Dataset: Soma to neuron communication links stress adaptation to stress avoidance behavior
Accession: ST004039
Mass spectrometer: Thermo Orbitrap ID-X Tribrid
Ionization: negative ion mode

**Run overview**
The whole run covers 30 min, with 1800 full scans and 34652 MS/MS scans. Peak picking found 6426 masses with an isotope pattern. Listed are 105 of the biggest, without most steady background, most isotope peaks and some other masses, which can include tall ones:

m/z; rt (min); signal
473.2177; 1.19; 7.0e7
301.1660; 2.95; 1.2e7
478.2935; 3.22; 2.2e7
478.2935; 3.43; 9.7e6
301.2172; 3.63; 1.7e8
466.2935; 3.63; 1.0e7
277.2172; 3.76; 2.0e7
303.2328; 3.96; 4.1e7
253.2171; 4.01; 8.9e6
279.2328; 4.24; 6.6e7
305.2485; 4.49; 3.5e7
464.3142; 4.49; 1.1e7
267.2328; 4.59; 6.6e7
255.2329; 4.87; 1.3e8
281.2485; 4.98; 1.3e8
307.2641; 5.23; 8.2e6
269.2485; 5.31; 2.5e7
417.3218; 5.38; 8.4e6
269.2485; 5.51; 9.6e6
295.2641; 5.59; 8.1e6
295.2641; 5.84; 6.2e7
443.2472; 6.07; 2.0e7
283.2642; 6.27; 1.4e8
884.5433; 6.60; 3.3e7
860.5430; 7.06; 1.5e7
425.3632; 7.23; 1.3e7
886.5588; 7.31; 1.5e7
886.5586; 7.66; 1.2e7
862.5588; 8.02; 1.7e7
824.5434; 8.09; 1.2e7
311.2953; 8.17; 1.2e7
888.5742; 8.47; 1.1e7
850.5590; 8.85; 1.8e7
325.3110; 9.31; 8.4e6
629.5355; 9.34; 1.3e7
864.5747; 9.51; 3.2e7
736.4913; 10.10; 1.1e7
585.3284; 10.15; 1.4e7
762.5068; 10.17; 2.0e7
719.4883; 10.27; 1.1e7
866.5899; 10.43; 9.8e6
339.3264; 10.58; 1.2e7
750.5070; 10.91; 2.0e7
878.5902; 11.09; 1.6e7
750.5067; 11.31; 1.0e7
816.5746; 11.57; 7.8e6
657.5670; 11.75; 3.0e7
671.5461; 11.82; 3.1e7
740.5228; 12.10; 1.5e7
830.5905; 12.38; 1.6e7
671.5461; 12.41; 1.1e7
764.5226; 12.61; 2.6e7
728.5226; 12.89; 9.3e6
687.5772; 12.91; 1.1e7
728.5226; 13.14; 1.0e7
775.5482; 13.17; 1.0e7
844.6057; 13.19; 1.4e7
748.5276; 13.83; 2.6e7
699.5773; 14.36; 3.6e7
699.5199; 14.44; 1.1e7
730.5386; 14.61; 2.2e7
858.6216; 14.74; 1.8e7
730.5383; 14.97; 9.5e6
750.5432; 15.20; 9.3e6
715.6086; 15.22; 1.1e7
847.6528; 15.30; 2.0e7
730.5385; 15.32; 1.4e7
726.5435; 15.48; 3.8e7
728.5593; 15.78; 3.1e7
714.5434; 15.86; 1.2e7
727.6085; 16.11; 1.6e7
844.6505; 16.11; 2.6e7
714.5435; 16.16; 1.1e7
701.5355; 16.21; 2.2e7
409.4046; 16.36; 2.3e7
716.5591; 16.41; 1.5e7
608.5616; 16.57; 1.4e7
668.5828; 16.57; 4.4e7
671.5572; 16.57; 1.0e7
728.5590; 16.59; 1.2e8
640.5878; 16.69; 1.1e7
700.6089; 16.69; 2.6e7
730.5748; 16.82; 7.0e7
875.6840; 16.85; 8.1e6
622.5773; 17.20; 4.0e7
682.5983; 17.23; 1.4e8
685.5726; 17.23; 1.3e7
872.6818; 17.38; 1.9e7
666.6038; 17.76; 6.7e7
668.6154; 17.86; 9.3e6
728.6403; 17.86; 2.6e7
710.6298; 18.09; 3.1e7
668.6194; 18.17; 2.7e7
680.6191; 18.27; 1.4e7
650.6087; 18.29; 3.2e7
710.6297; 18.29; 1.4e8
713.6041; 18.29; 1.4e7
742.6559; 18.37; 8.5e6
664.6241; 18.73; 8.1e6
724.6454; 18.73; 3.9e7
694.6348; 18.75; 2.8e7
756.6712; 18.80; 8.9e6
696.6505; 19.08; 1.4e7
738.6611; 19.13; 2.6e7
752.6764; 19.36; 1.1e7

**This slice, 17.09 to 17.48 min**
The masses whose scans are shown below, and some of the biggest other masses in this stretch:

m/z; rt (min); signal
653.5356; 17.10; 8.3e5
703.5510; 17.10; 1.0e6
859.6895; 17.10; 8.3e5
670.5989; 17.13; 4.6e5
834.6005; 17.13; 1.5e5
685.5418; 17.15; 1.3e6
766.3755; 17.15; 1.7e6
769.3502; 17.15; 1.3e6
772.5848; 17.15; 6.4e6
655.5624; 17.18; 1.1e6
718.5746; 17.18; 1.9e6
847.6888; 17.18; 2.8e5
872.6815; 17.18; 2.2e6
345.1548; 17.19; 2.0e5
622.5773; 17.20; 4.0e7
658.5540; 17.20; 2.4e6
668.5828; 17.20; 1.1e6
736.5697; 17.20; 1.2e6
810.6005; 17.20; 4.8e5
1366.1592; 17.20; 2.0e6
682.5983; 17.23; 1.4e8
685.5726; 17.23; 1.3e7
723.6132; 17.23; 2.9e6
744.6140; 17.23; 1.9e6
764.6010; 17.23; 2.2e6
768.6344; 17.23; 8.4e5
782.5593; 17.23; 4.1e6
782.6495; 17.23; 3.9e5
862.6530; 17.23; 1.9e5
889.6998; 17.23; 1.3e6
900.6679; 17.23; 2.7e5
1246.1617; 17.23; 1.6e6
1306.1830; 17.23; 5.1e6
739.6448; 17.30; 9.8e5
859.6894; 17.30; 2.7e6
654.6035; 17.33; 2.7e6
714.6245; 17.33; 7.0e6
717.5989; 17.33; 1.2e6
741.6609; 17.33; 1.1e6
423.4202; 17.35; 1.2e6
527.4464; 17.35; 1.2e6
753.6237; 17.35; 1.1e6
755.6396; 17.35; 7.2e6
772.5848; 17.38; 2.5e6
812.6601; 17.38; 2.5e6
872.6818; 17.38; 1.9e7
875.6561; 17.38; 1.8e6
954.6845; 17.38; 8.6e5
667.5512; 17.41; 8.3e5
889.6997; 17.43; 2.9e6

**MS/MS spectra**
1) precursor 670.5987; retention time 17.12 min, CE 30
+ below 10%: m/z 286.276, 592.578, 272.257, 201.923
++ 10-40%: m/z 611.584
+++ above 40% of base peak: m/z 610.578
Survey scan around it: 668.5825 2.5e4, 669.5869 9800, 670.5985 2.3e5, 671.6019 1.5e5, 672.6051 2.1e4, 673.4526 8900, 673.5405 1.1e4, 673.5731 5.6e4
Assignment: The ion is C40H80NO6-. Confidence 0.91.
Assigned peaks:
610.578 C38H76NO4- (loss of C2H4O2)

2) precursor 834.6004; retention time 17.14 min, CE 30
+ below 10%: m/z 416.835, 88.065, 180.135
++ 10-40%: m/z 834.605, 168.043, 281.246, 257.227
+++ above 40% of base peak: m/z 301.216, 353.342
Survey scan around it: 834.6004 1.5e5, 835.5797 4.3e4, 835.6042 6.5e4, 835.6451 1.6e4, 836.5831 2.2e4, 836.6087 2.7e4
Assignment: Likely formula C48H86NO8P ([M-H]-, ion C48H85NO8P-). Confidence 0.98. Class: Glycerophospholipids.
Assigned peaks:
834.605 C48H85NO8P- (precursor)
353.342 C23H45O2-
301.216 C20H29O2-
257.227 C19H29-
168.043 C4H11NO4P-

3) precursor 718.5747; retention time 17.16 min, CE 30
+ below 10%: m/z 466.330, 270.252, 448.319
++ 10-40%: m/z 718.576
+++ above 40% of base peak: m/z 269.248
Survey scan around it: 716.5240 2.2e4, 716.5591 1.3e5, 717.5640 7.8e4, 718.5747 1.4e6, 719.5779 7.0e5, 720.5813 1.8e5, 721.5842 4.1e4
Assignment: The ion is C40H81NO7P-. Confidence 0.97. Class: Glycerophospholipids.
Assigned peaks:
718.576 C40H81NO7P- (precursor)
466.330 C23H49NO6P-
269.248 C17H33O2-

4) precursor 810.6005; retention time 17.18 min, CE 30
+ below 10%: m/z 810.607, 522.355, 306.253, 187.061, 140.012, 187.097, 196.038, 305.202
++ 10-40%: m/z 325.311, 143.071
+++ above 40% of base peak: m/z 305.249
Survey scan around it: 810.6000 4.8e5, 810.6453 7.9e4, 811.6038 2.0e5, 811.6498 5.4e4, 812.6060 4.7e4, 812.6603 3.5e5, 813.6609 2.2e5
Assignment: PE 20:3_21:0, C46H86NO8P, [M-H]-; phosphatidylethanolamine by its class-specific fragments.
Assigned peaks:
810.607 C46H85NO8P- (precursor)
522.355 C26H53NO7P-
325.311 C21H41O2-
305.249 C20H33O2-
143.071 C7H11O3-

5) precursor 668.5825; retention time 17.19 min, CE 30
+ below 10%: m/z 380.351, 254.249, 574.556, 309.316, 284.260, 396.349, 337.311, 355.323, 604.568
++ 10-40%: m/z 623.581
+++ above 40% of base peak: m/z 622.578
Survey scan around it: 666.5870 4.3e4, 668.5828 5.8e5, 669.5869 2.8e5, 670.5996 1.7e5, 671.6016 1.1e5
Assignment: The ion is C40H78NO6-. Confidence 1.00.
Assigned peaks:
622.578 C39H76NO4- (loss of CH2O2)
574.556 C38H72NO2- (loss of C2H6O4)
309.316 C21H41O-
254.249 C16H32NO-

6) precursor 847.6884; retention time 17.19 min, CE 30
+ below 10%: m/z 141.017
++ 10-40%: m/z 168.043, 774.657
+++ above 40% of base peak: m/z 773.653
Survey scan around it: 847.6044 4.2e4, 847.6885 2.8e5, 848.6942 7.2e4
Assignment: Lipid SM 40:0;O2 (C45H93N2O6P, [M+CH3COO]-); chains and positions are not fixed. Confidence 0.98.
Assigned peaks:
773.653 C44H90N2O6P- (loss of C3H6O2)
168.043 C4H11NO4P-

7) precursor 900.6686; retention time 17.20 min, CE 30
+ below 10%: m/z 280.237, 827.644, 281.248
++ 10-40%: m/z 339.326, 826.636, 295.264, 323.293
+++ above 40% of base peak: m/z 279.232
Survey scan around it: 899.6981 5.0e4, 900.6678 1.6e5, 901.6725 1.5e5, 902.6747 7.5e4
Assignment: The fragments point to phosphatidylcholine: PC 18:2_22:0, C48H92NO8P, [M+CH3COO]-.
Assigned peaks:
339.326 C22H43O2-
295.264 C19H35O2-
281.248 C18H33O2-
279.232 C18H31O2-

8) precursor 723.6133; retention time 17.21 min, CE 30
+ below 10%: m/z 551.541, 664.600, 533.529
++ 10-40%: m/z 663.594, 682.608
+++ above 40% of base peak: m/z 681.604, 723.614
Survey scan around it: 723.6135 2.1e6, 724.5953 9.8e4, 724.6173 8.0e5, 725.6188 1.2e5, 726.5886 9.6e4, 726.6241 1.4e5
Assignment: The ion is C44H83O7-. Confidence 0.99.
Assigned peaks:
723.614 C44H83O7- (precursor)
681.604 C42H81O6- (loss of C2H2O)
663.594 C42H79O5- (loss of C2H4O2)
551.541 C36H71O3- (loss of C8H12O4)

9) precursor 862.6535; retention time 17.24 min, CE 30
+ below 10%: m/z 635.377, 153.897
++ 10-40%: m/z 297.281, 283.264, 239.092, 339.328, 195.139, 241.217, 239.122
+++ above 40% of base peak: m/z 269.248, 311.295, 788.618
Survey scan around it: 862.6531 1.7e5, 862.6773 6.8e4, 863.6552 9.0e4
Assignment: PC 37:0, C45H90NO8P, [M+CH3COO]-; phosphatidylcholine by its class-specific fragments.
Assigned peaks:
788.618 C44H87NO8P- (loss of C3H6O2)
311.295 C20H39O2-
283.264 C18H35O2-
269.248 C17H33O2-
241.217 C15H29O2-
239.092 C12H15O5-
195.139 C12H19O2-

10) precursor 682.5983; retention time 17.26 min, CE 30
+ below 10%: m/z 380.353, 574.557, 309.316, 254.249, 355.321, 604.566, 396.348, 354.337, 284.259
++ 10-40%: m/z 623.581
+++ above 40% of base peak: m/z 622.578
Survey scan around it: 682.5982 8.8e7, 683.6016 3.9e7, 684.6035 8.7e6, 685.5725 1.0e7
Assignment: The ion is C41H80NO6-. Confidence 1.00.
Assigned peaks:
622.578 C39H76NO4- (loss of C2H4O2)
574.557 C38H72NO2- (loss of C3H8O4)
380.353 C24H46NO2-
309.316 C21H41O-

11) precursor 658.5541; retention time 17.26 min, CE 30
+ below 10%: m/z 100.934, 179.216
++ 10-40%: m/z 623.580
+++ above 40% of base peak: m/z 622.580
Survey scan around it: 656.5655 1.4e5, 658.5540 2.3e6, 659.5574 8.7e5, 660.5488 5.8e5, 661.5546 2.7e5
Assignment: Elutes with scan 5, and together they fit one molecule, C39H77NO4, as [M+HCOO]- there and [M+Cl]- here. So this ion is probably C39H77ClNO4-.

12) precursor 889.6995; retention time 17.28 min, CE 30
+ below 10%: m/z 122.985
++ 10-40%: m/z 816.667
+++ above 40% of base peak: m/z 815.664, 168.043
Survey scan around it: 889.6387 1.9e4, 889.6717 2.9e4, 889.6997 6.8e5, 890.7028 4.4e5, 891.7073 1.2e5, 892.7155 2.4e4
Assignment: Lipid SM 42:1;O3 (C47H95N2O7P, [M+CH3COO]-); chains and positions are not fixed. Confidence 0.96.
Assigned peaks:
815.664 C46H92N2O7P- (loss of C3H6O2)
168.043 C4H11NO4P-

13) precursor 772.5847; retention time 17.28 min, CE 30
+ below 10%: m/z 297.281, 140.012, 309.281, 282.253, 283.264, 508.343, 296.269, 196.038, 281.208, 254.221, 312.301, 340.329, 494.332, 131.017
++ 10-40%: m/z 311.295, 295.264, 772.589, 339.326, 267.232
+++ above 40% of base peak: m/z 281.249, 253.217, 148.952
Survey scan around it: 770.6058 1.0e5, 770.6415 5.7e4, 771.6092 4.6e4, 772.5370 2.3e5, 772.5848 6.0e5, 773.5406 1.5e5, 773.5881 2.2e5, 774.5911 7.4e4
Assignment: [M-H]- of PE 38:1, C43H84NO8P (rule-based lipid annotation).
Assigned peaks:
772.589 C43H83NO8P- (precursor)
311.295 C20H39O2-
309.281 C20H37O2-
297.281 C19H37O2-
295.264 C19H35O2-
281.249 C18H33O2-
267.232 C17H31O2-
253.217 C16H29O2-
148.952 C2NO5P-•
140.012 C2H7NO4P-

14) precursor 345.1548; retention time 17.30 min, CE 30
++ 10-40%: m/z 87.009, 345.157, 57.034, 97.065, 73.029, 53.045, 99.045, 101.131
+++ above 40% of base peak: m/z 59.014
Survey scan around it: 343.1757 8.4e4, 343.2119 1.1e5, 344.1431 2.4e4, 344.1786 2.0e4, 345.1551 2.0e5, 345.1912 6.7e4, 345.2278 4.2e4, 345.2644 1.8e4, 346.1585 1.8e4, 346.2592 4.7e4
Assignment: The ion is C16H25O8-. Confidence 0.97.
Assigned peaks:
345.157 C16H25O8- (precursor)
99.045 C5H7O2-
97.065 C6H9O-
87.009 C3H3O3-
73.029 C3H5O2-
59.014 C2H3O2-
57.034 C3H5O-

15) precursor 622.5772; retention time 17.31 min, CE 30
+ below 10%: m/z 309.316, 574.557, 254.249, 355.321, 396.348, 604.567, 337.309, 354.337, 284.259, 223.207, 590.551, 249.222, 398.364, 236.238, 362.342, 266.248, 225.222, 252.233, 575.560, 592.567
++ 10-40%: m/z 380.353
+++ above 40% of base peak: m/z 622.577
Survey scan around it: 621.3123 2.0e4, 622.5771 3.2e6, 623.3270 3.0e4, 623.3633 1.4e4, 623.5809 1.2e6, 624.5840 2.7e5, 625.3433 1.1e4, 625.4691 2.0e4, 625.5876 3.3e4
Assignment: Comes out with scan 5, and together they fit one molecule, C39H77NO4, as [M+HCOO]- there and [M-H]- here. So this ion is probably C39H76NO4-.
Assigned peaks:
622.577 C39H76NO4- (precursor)
604.567 C39H74NO3- (loss of H2O)
592.567 C38H74NO3- (loss of CH2O)
590.551 C38H72NO3- (loss of CH4O)
574.557 C38H72NO2- (loss of CH4O2)
398.364 C24H48NO3-
396.348 C24H46NO3-
380.353 C24H46NO2-
362.342 C24H44NO-
355.321 C22H43O3-
354.337 C22H44NO2-
309.316 C21H41O-
284.259 C17H34NO2-
266.248 C17H32NO-
254.249 C16H32NO-
252.233 C16H30NO-
249.222 C17H29O-
236.238 C16H30N-
225.222 C15H29O-
223.207 C15H27O-

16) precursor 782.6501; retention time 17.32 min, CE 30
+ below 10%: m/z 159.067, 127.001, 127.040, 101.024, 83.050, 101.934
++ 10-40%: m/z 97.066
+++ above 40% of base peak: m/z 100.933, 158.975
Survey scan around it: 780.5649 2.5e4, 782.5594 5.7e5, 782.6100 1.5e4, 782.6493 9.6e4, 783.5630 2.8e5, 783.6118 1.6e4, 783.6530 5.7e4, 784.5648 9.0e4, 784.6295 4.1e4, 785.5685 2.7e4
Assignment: No annotation. The spectrum may be mixed.

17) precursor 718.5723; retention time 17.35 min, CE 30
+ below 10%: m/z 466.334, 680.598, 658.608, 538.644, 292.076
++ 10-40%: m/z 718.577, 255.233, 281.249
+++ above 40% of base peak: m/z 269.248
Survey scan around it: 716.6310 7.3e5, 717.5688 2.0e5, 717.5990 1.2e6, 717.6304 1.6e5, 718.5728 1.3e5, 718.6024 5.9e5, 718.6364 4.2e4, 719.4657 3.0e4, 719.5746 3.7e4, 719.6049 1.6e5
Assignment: Tentative composition C40H81NO7P-. Confidence 0.65. Class: Glycerophospholipids. The spectrum may be mixed.
Assigned peaks:
718.577 C40H81NO7P- (precursor)
281.249 C18H33O2-
269.248 C17H33O2-
255.233 C16H31O2-

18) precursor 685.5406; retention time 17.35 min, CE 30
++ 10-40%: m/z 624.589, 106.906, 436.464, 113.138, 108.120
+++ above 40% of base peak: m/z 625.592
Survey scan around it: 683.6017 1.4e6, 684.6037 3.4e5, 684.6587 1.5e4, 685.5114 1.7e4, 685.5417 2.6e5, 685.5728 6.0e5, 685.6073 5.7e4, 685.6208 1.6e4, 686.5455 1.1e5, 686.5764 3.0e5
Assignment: Likely inorganic or metal-containing ion. Confidence 0.65. The spectrum may be mixed.

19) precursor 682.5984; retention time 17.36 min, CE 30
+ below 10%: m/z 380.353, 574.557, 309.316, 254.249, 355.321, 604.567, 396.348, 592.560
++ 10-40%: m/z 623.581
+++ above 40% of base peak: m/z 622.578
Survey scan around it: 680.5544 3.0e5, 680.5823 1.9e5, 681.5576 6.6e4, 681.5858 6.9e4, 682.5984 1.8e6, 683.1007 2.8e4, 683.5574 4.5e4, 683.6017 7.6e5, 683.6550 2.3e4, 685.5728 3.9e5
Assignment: The ion is C41H80NO6-. Confidence 1.00.
Assigned peaks:
622.578 C39H76NO4- (loss of C2H4O2)
574.557 C38H72NO2- (loss of C3H8O4)
380.353 C24H46NO2-

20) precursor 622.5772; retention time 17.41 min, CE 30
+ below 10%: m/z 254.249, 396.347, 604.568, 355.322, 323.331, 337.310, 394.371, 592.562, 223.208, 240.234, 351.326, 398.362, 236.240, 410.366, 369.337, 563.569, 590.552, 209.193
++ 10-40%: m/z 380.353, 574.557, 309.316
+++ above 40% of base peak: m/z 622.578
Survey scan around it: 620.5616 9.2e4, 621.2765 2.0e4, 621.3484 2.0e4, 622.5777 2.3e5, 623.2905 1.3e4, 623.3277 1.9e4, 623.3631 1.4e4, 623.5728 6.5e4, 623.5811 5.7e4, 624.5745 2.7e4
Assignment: This mass peaks at the same time as that of scan 5, and the two masses fit one molecule, C39H77NO4, as [M+HCOO]- there and [M-H]- here. So this ion is probably C39H76NO4-.
Assigned peaks:
622.578 C39H76NO4- (precursor)
604.568 C39H74NO3- (loss of H2O)
590.552 C38H72NO3- (loss of CH4O)
574.557 C38H72NO2- (loss of CH4O2)
396.347 C24H46NO3-
380.353 C24H46NO2-
369.337 C23H45O3-
355.322 C22H43O3-
351.326 C23H43O2-
323.331 C22H43O-
309.316 C21H41O-
254.249 C16H32NO-
240.234 C15H30NO-
223.208 C15H27O-

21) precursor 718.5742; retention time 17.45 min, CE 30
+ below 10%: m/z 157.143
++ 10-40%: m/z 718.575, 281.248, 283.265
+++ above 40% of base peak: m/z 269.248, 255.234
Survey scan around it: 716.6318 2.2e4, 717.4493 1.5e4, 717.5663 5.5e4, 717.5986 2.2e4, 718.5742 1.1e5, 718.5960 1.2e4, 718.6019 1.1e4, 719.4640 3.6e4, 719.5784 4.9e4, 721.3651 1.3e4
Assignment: Tentative composition C40H81NO7P-. Confidence 0.65. Class: Glycerophospholipids.
Assigned peaks:
718.575 C40H81NO7P- (precursor)
281.248 C18H33O2-
269.248 C17H33O2-

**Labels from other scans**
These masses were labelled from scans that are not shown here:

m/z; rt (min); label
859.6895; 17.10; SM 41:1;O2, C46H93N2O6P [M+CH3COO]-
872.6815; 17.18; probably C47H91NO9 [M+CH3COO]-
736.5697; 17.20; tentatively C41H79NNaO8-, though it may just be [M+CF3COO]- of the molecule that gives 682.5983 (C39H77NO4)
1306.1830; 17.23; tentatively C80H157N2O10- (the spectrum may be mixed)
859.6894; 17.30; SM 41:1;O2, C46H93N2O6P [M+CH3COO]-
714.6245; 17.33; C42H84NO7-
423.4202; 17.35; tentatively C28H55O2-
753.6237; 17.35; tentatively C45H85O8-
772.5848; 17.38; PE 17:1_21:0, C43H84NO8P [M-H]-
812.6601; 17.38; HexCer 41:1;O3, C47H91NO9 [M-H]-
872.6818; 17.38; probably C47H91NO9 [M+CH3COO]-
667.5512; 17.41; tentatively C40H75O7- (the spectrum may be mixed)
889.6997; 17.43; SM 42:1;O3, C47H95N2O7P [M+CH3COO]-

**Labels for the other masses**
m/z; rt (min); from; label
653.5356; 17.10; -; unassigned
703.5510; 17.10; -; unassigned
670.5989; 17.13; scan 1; C40H80NO6-
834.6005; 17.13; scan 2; probably C48H86NO8P [M-H]-
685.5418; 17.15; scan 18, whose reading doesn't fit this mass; unassigned
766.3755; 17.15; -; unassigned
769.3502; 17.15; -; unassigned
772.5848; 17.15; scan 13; PE 38:1, C43H84NO8P [M-H]-
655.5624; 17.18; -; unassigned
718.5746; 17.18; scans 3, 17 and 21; C40H81NO7P-
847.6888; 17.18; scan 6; SM 40:0;O2, C45H93N2O6P [M+CH3COO]-
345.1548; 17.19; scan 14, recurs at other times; C16H25O8- (perhaps background, or a peak's tail)
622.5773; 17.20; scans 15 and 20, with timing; probably [M-H]- of the molecule that gives 682.5983 (C39H77NO4)
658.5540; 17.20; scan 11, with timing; probably [M+Cl]- of the molecule that gives 682.5983 (C39H77NO4)
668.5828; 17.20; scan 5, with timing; probably [M+HCOO]- of the molecule that gives 682.5983 (C39H77NO4)
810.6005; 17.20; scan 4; PE 20:3_21:0, C46H86NO8P [M-H]-
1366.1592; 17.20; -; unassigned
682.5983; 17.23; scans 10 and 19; C41H80NO6-, which with 622.5773, 668.5828, 658.5540, 685.5726 and 1246.1617 fits [M+CH3COO]- of C39H77NO4
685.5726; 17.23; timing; probably [M+NO3]- of the molecule that gives 682.5983 (C39H77NO4)
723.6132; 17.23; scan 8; C44H83O7-
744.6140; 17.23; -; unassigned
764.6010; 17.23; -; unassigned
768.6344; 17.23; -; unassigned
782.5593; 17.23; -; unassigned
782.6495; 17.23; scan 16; unassigned
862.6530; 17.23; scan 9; PC 37:0, C45H90NO8P [M+CH3COO]-
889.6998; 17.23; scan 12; SM 42:1;O3, C47H95N2O7P [M+CH3COO]-
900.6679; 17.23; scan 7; PC 18:2_22:0, C48H92NO8P [M+CH3COO]-
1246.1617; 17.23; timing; probably [2M-H]- of the molecule that gives 682.5983 (C39H77NO4)
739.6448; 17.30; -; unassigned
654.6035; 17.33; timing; probably [M-H]- of the molecule that gives 714.6245 (C40H81NO5)
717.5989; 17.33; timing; probably [M+NO3]- of the molecule that gives 714.6245 (C40H81NO5)
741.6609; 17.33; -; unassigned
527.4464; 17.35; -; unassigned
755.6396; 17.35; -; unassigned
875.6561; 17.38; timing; probably [M+NO3]- of the molecule that gives 812.6601 (HexCer 41:1;O3)
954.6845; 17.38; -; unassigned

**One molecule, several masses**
- At 17.23 min, 6 masses probably come from one molecule, C39H77NO4: 682.5983 [M+CH3COO]-, 622.5773 [M-H]-, 668.5828 [M+HCOO]-, 658.5540 [M+Cl]-, 685.5726 [M+NO3]- and 1246.1617 [2M-H]-.
- At 17.33 min, 3 masses probably come from one molecule, C40H81NO5: 714.6245 [M+CH3COO]-, 654.6035 [M-H]- and 717.5989 [M+NO3]-.
- At 17.38 min, 2 masses probably come from one molecule, HexCer 41:1;O3 (C47H91NO9): 812.6601 [M-H]- and 875.6561 [M+NO3]-.